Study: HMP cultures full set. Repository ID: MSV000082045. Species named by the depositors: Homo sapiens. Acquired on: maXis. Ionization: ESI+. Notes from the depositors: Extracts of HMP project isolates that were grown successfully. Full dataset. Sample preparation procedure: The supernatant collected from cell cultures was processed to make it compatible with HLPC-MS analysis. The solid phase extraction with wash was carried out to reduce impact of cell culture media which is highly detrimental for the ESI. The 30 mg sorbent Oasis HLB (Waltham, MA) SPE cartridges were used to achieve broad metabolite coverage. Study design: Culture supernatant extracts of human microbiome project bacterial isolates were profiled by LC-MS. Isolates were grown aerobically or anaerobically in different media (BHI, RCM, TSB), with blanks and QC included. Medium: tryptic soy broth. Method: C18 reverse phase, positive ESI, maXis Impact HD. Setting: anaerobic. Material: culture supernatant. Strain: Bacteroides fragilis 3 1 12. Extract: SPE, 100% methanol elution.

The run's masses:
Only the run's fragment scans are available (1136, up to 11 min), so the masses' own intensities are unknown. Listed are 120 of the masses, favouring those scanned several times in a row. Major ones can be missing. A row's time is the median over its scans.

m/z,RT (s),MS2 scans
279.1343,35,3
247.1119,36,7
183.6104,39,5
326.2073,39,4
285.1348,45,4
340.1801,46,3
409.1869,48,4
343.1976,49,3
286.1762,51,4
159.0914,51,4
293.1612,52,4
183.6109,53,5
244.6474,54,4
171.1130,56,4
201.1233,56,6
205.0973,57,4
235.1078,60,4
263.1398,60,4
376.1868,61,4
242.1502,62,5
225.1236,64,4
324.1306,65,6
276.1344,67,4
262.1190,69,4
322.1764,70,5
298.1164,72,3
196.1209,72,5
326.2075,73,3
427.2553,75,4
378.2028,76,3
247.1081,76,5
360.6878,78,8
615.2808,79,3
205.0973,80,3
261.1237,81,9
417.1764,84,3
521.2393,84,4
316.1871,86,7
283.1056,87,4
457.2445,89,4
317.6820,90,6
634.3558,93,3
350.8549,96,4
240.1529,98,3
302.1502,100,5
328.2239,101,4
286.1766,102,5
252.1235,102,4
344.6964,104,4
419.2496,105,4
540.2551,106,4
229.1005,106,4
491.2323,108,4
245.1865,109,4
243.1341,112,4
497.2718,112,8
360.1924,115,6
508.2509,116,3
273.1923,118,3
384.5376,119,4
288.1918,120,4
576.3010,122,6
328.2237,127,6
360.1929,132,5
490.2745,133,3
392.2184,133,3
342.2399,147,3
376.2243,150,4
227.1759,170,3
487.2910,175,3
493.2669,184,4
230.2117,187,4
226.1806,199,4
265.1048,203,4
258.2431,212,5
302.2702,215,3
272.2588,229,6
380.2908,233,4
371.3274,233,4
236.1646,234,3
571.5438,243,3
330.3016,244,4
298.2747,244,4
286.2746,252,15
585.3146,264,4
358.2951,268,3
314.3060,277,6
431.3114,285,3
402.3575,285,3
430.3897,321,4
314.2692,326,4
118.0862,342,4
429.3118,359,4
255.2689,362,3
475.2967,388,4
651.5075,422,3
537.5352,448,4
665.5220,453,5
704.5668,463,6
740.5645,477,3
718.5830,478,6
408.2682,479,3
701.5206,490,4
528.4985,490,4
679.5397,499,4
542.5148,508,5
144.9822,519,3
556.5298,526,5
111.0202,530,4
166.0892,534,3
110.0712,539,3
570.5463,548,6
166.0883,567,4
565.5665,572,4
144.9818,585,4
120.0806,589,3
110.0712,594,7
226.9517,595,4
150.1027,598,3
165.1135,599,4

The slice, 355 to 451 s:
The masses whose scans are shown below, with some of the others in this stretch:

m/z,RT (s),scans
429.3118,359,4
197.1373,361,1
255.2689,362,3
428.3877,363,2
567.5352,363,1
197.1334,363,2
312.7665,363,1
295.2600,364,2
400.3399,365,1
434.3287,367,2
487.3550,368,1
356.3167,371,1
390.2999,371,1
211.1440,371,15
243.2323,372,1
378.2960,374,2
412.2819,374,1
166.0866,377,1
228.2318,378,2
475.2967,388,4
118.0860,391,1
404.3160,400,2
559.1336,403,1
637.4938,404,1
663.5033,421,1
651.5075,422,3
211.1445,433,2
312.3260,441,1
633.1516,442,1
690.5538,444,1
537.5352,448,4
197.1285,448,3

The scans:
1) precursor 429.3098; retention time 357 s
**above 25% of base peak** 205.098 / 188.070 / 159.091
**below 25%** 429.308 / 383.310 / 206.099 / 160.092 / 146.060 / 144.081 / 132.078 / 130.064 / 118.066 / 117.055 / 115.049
C26H41N2O3+; most likely C26H40N2O3 as [M+H]+. No structure assigned. (p = 0.97).
Candidates for C26H40N2O3 [M+H]+, with the chance of each: 3-(1H-indol-3-yl)-2-(pentadecanoylamino)propanoic acid, CCCCCCCCCCCCCCC(=O)NC(Cc1c[nH]c2ccccc12)C(=O)O (in silico) (12%); not listed (88%)
Peak assignments: 115.049 = C4H7N2O2+; 117.055 = C5H9O3+; 118.066 = C8H8N+; 130.064 = C9H8N+; 144.081 = C10H10N+; 146.060 = C9H8NO+; 159.091 = C10H11N2+; 188.070 = C11H10NO2+; 205.098 = C11H13N2O2+; 429.308 = C26H41N2O3+ (precursor)

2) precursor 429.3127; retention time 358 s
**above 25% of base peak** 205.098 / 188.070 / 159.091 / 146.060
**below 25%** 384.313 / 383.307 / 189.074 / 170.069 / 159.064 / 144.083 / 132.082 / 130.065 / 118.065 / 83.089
C26H41N2O3+; most likely C26H40N2O3 as [M+H]+. No structure assigned. (p = 0.96).
Candidates for C26H40N2O3 [M+H]+, with the chance of each: 3-(1H-indol-3-yl)-2-(pentadecanoylamino)propanoic acid, CCCCCCCCCCCCCCC(=O)NC(Cc1c[nH]c2ccccc12)C(=O)O (in silico) (12%); not listed (88%)
Peak assignments: 118.065 = C8H8N+; 130.065 = C9H8N+; 132.082 = C9H10N+; 146.060 = C9H8NO+; 159.091 = C10H11N2+; 188.070 = C11H10NO2+; 205.098 = C11H13N2O2+; 383.307 = C25H39N2O+ (CH2O2 lost)

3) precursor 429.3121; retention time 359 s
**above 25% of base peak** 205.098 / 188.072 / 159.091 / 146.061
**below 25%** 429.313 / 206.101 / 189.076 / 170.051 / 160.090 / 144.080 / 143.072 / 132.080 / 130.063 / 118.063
C26H41N2O3+; most likely C26H40N2O3 as [M+H]+. No structure assigned. (p = 0.96).
Candidates for C26H40N2O3 [M+H]+, with the chance of each: 3-(1H-indol-3-yl)-2-(pentadecanoylamino)propanoic acid, CCCCCCCCCCCCCCC(=O)NC(Cc1c[nH]c2ccccc12)C(=O)O (in silico) (12%); not listed (88%)
Peak assignments: 132.080 = C9H10N+; 143.072 = C10H9N+•; 144.080 = C10H10N+; 146.061 = C9H8NO+; 159.091 = C10H11N2+; 205.098 = C11H13N2O2+

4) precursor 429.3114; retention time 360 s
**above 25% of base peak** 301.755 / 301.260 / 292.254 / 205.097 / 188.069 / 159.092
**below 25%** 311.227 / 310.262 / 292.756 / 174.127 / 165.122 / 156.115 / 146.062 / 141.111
C26H41N2O3+; most likely C26H40N2O3 as [M+H]+. No structure assigned. (p = 0.92). Class: Carboxylic acids and derivatives. A better scan would help confirm this.
Candidates for C26H40N2O3 [M+H]+, with the chance of each: 3-(1H-indol-3-yl)-2-(pentadecanoylamino)propanoic acid, CCCCCCCCCCCCCCC(=O)NC(Cc1c[nH]c2ccccc12)C(=O)O (in silico) (11%); not listed (89%)
Peak assignments: 159.092 = C10H11N2+; 165.122 = C6H17N2O3+; 174.127 = C12H16N+; 188.069 = C11H10NO2+; 205.097 = C11H13N2O2+

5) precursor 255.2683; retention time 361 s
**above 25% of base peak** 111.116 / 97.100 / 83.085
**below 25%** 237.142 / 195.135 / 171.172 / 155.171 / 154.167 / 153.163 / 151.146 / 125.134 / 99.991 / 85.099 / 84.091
Ranked ion formulas (unconfirmed): C17H35O+ 0.82. The first would be C17H34O as [M+H]+. Assuming C17H35O+: fragment formulas: 153.163 C11H21+, 111.116 C8H15+, 97.100 C7H13+, 83.085 C6H11+.

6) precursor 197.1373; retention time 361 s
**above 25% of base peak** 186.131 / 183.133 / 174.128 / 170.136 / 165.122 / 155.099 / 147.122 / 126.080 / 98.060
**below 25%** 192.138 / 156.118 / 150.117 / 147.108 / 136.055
Low-mass fragments fit 165.122 C6H17N2O3+.

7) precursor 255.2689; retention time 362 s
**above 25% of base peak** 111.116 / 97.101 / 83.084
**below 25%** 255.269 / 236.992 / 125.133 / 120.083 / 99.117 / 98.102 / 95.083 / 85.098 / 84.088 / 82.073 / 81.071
The ion is C17H35O+. (p = 0.92).
Peak assignments: 83.084 = C6H11+; 97.101 = C7H13+; 99.117 = C7H15+; 111.116 = C8H15+; 125.133 = C9H17+; 255.269 = C17H35O+ (precursor)

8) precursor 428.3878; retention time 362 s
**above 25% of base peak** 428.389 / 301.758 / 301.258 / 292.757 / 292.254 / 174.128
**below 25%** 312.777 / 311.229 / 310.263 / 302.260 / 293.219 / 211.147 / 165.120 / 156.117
Low-mass fragments fit 174.128 C12H16N+.

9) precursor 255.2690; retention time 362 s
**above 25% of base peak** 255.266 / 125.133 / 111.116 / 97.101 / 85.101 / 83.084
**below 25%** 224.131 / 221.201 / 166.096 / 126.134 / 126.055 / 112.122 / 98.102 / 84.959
The ion is C17H35O+. (p = 0.92).
Peak assignments: 83.084 = C6H11+; 85.101 = C6H13+; 97.101 = C7H13+; 111.116 = C8H15+; 125.133 = C9H17+; 255.266 = C17H35O+ (precursor)

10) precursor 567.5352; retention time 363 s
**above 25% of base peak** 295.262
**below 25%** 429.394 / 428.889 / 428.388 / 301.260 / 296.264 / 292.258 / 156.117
Ranked ion formulas (unconfirmed): C36H71O4+ 0.43.

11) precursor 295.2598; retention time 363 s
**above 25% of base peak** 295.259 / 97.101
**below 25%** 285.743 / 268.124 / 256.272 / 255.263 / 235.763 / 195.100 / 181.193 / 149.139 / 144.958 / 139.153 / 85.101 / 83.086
Low-mass fragments fit 85.101 C6H13+, 83.086 C6H11+.

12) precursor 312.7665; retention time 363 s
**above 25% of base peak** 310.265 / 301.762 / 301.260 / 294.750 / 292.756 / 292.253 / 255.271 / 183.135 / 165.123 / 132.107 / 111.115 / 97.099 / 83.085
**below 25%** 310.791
Low-mass fragments fit 83.085 C6H11+.

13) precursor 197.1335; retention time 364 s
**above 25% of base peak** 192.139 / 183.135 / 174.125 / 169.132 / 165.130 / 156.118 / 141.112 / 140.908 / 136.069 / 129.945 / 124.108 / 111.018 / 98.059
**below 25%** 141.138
No annotation.

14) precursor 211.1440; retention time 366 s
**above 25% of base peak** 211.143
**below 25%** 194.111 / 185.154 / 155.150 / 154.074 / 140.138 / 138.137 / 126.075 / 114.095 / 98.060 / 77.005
The ion is C11H19N2O2+.

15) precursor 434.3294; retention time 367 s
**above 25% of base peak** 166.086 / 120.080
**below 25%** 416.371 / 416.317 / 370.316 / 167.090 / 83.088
C26H44NO4+; most likely C26H43NO4 as [M+H]+. No structure assigned. (p = 0.82).
Peak assignments: 120.080 = C8H10N+; 166.086 = C9H12NO2+; 416.317 = C26H42NO3+ (H2O lost)

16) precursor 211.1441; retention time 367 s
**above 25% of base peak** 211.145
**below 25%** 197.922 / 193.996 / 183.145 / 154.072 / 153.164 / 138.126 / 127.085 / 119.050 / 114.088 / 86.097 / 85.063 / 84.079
The ion is C11H19N2O2+. A better scan would help confirm this.

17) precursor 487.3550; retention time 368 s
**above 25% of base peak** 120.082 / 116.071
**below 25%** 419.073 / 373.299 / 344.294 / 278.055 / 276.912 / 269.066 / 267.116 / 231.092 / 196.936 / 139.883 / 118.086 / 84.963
Low-mass fragments fit 120.082 C8H10N+, 118.086 C5H12NO2+, 116.071 C5H10NO2+. Ranked ion formulas (unconfirmed): C26H51N2O4S+ 0.09.

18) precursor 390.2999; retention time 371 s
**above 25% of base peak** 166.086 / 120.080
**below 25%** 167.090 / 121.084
Likely Phe-C15:0, CCCCCCCCCCCCCCC(=O)NC(Cc1ccccc1)C(=O)O or a close isomer (C24H39NO3, [M+H]+). (p = 0.86).
Peak assignments: 120.080 = C8H10N+; 166.086 = C9H12NO2+

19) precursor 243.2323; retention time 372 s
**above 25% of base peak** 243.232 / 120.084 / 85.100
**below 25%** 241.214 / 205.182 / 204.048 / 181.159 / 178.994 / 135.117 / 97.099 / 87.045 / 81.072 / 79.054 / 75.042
Low-mass fragments fit 85.100 C6H13+.

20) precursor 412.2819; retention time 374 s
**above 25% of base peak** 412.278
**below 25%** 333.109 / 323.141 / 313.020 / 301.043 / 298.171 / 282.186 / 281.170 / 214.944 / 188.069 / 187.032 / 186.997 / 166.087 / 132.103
Appears at about the same time as scan 18, and together they fit one molecule, C24H39NO3, as [M+H]+ there and [M+Na]+ here. So this ion is probably C24H39NNaO3+.

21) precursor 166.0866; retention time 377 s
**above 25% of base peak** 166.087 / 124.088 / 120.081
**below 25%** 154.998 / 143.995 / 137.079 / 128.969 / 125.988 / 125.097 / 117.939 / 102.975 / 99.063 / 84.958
C9H12NO2+; most likely C9H11NO2 as [M+H]+. No structure assigned. (p = 0.95).
Candidates for C9H11NO2 [M+H]+, with the chance of each: Phenylalanine, NC(Cc1ccccc1)C(=O)O (34%); not listed (66%)
Peak assignments: 120.081 = C8H10N+ (CH2O2 lost); 166.087 = C9H12NO2+ (precursor)

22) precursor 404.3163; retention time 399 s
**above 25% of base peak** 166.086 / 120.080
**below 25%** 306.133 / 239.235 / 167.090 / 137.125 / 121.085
Likely Phe-C16:0, CCCCCCCCCCCCCCCC(=O)NC(Cc1ccccc1)C(=O)O or a close isomer (C25H41NO3, [M+H]+). (p = 0.86). Class: Carboxylic acids and derivatives.
Peak assignments: 120.080 = C8H10N+; 166.086 = C9H12NO2+; 239.235 = C16H31O+

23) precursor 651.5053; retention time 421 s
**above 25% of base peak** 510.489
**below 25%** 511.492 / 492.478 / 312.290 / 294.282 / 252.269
Tentatively the lipid PE-Cer 32:0;O3 (C34H71N2O7P, [M+H]+). (p = 0.51).
Peak assignments: 252.269 = C17H34N+; 312.290 = C19H38NO2+; 492.478 = C32H62NO2+; 510.489 = C32H64NO3+

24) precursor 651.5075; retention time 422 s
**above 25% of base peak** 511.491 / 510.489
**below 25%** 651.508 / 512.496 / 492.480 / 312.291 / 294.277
Tentatively the lipid PE-Cer 32:0;O3 (C34H71N2O7P, [M+H]+). (p = 0.51).
Peak assignments: 294.277 = C19H36NO+; 312.291 = C19H38NO2+; 510.489 = C32H64NO3+; 651.508 = C34H72N2O7P+ (precursor)

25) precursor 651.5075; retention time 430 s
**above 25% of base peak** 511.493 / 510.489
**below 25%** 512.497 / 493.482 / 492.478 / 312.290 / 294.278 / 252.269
Tentatively the lipid PE-Cer 32:0;O3 (C34H71N2O7P, [M+H]+). (p = 0.51).
Peak assignments: 252.269 = C17H34N+; 294.278 = C19H36NO+; 312.290 = C19H38NO2+; 492.478 = C32H62NO2+; 510.489 = C32H64NO3+

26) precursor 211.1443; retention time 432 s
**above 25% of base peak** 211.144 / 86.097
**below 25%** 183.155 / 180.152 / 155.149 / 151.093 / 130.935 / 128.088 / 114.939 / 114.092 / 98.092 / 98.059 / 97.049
C11H19N2O2+; most likely C11H18N2O2 as [M+H]+. No structure assigned. (p = 0.91).
Candidates for C11H18N2O2 [M+H]+, with the chance of each: Cyclo(proline-leucine), CC(C)CC1NC(=O)C2CCCN2C1=O (22%); not listed (78%)
Peak assignments: 86.097 = C5H12N+; 98.059 = C5H8NO+; 114.092 = C6H12NO+ (C5H7NO lost); 211.144 = C11H19N2O2+ (precursor)

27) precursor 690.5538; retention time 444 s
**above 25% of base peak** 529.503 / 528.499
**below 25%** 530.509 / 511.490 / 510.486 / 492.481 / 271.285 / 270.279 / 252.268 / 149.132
Tentatively the lipid HexCer 32:0;O3 (C38H75NO9, [M+H]+). (p = 0.58).
Peak assignments: 149.132 = C11H17+; 252.268 = C17H34N+; 270.279 = C17H36NO+; 510.486 = C32H64NO3+; 511.490 = C36H63O+; 528.499 = C32H66NO4+; 530.509 = C32H68NO4+

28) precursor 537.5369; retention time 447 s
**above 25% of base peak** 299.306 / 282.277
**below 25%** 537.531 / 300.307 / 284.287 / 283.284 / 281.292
Tentatively N-[2-(hexadecanoylamino)ethyl]hexadecanamide, CCCCCCCCCCCCCCCC(=O)NCCNC(=O)CCCCCCCCCCCCCCC or a related isomer (C34H68N2O2, [M+H]+). A better scan would help confirm this. (p = 0.63).
Peak assignments: 281.292 = C18H37N2+; 282.277 = C18H36NO+; 299.306 = C18H39N2O+; 537.531 = C34H69N2O2+ (precursor)

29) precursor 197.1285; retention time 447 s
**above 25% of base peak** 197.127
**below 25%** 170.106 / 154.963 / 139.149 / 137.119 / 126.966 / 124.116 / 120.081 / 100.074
Tentative composition C10H17N2O2+.

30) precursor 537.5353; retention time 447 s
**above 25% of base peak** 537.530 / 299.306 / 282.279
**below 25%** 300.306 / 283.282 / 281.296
Tentatively N-[2-(hexadecanoylamino)ethyl]hexadecanamide, CCCCCCCCCCCCCCCC(=O)NCCNC(=O)CCCCCCCCCCCCCCC or a related isomer (C34H68N2O2, [M+H]+). (p = 0.67).
Peak assignments: 281.296 = C18H37N2+; 282.279 = C18H36NO+; 299.306 = C18H39N2O+; 537.530 = C34H69N2O2+ (precursor)

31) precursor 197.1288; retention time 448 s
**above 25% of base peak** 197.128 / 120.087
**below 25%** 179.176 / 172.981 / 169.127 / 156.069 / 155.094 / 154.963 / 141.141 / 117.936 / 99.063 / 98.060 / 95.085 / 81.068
The ion is C10H17N2O2+. A better scan would help confirm this.

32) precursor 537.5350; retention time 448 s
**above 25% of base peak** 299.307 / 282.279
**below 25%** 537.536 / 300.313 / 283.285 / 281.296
Tentatively N-[2-(hexadecanoylamino)ethyl]hexadecanamide, CCCCCCCCCCCCCCCC(=O)NCCNC(=O)CCCCCCCCCCCCCCC or a related isomer (C34H68N2O2, [M+H]+). (p = 0.67). Class: Fatty Acyls.
Peak assignments: 281.296 = C18H37N2+; 282.279 = C18H36NO+; 299.307 = C18H39N2O+; 537.536 = C34H69N2O2+ (precursor)

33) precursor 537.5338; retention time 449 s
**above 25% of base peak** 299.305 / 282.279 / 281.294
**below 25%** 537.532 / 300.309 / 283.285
Tentatively N-[2-(hexadecanoylamino)ethyl]hexadecanamide, CCCCCCCCCCCCCCCC(=O)NCCNC(=O)CCCCCCCCCCCCCCC or a related isomer (C34H68N2O2, [M+H]+). (p = 0.67). Class: Fatty Acyls.
Peak assignments: 281.294 = C18H37N2+; 282.279 = C18H36NO+; 299.305 = C18H39N2O+; 537.532 = C34H69N2O2+ (precursor)

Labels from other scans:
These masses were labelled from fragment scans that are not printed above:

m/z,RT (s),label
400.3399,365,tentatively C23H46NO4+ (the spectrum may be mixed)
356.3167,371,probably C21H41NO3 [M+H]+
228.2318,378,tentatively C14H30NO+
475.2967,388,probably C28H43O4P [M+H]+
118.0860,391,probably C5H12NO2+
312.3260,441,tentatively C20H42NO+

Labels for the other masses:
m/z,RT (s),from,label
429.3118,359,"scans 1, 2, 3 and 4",probably C26H40N2O3 [M+H]+
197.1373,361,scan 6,not assigned
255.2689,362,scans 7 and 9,C17H35O+
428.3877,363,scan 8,not assigned
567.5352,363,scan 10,not assigned
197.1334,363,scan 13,not assigned
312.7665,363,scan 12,not assigned
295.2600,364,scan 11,not assigned
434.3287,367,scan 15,probably C26H43NO4 [M+H]+
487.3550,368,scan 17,not assigned
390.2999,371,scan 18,"likely Phe-C15:0 or an isomer, C24H39NO3 [M+H]+"
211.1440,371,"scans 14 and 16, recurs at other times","probably C11H19N2O2+ (perhaps background, or a peak's tail)"
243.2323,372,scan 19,not assigned
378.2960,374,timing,probably [M+Na]+ of the molecule that gives 356.3167 (C21H41NO3)
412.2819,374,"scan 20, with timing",probably [M+Na]+ of the molecule that gives 390.2999 (likely Phe-C15:0 or an isomer)
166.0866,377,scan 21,probably C9H11NO2 [M+H]+
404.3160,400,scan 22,"likely Phe-C16:0 or an isomer, C25H41NO3 [M+H]+"
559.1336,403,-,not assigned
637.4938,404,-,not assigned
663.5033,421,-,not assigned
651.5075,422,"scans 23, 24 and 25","tentatively PE-Cer 32:0;O3, C34H71N2O7P [M+H]+"
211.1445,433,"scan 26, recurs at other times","probably C11H18N2O2 [M+H]+ (perhaps background, or a peak's tail)"
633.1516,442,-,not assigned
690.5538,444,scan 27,"tentatively HexCer 32:0;O3, C38H75NO9 [M+H]+"
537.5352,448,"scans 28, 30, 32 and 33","tentatively N-[2-(hexadecanoylamino)ethyl]hexadecanamide or an isomer, C34H68N2O2 [M+H]+, usually a lab contaminant"
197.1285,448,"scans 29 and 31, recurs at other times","tentatively C10H17N2O2+ (perhaps background, or a peak's tail)"

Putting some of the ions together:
- At 371 s, 2 masses probably come from one molecule, C21H41NO3: 356.3167 [M+H]+ and 378.2960 [M+Na]+.
- At 371 s, 2 masses probably come from one molecule, likely Phe-C15:0 or an isomer (C24H39NO3): 390.2999 [M+H]+ and 412.2819 [M+Na]+.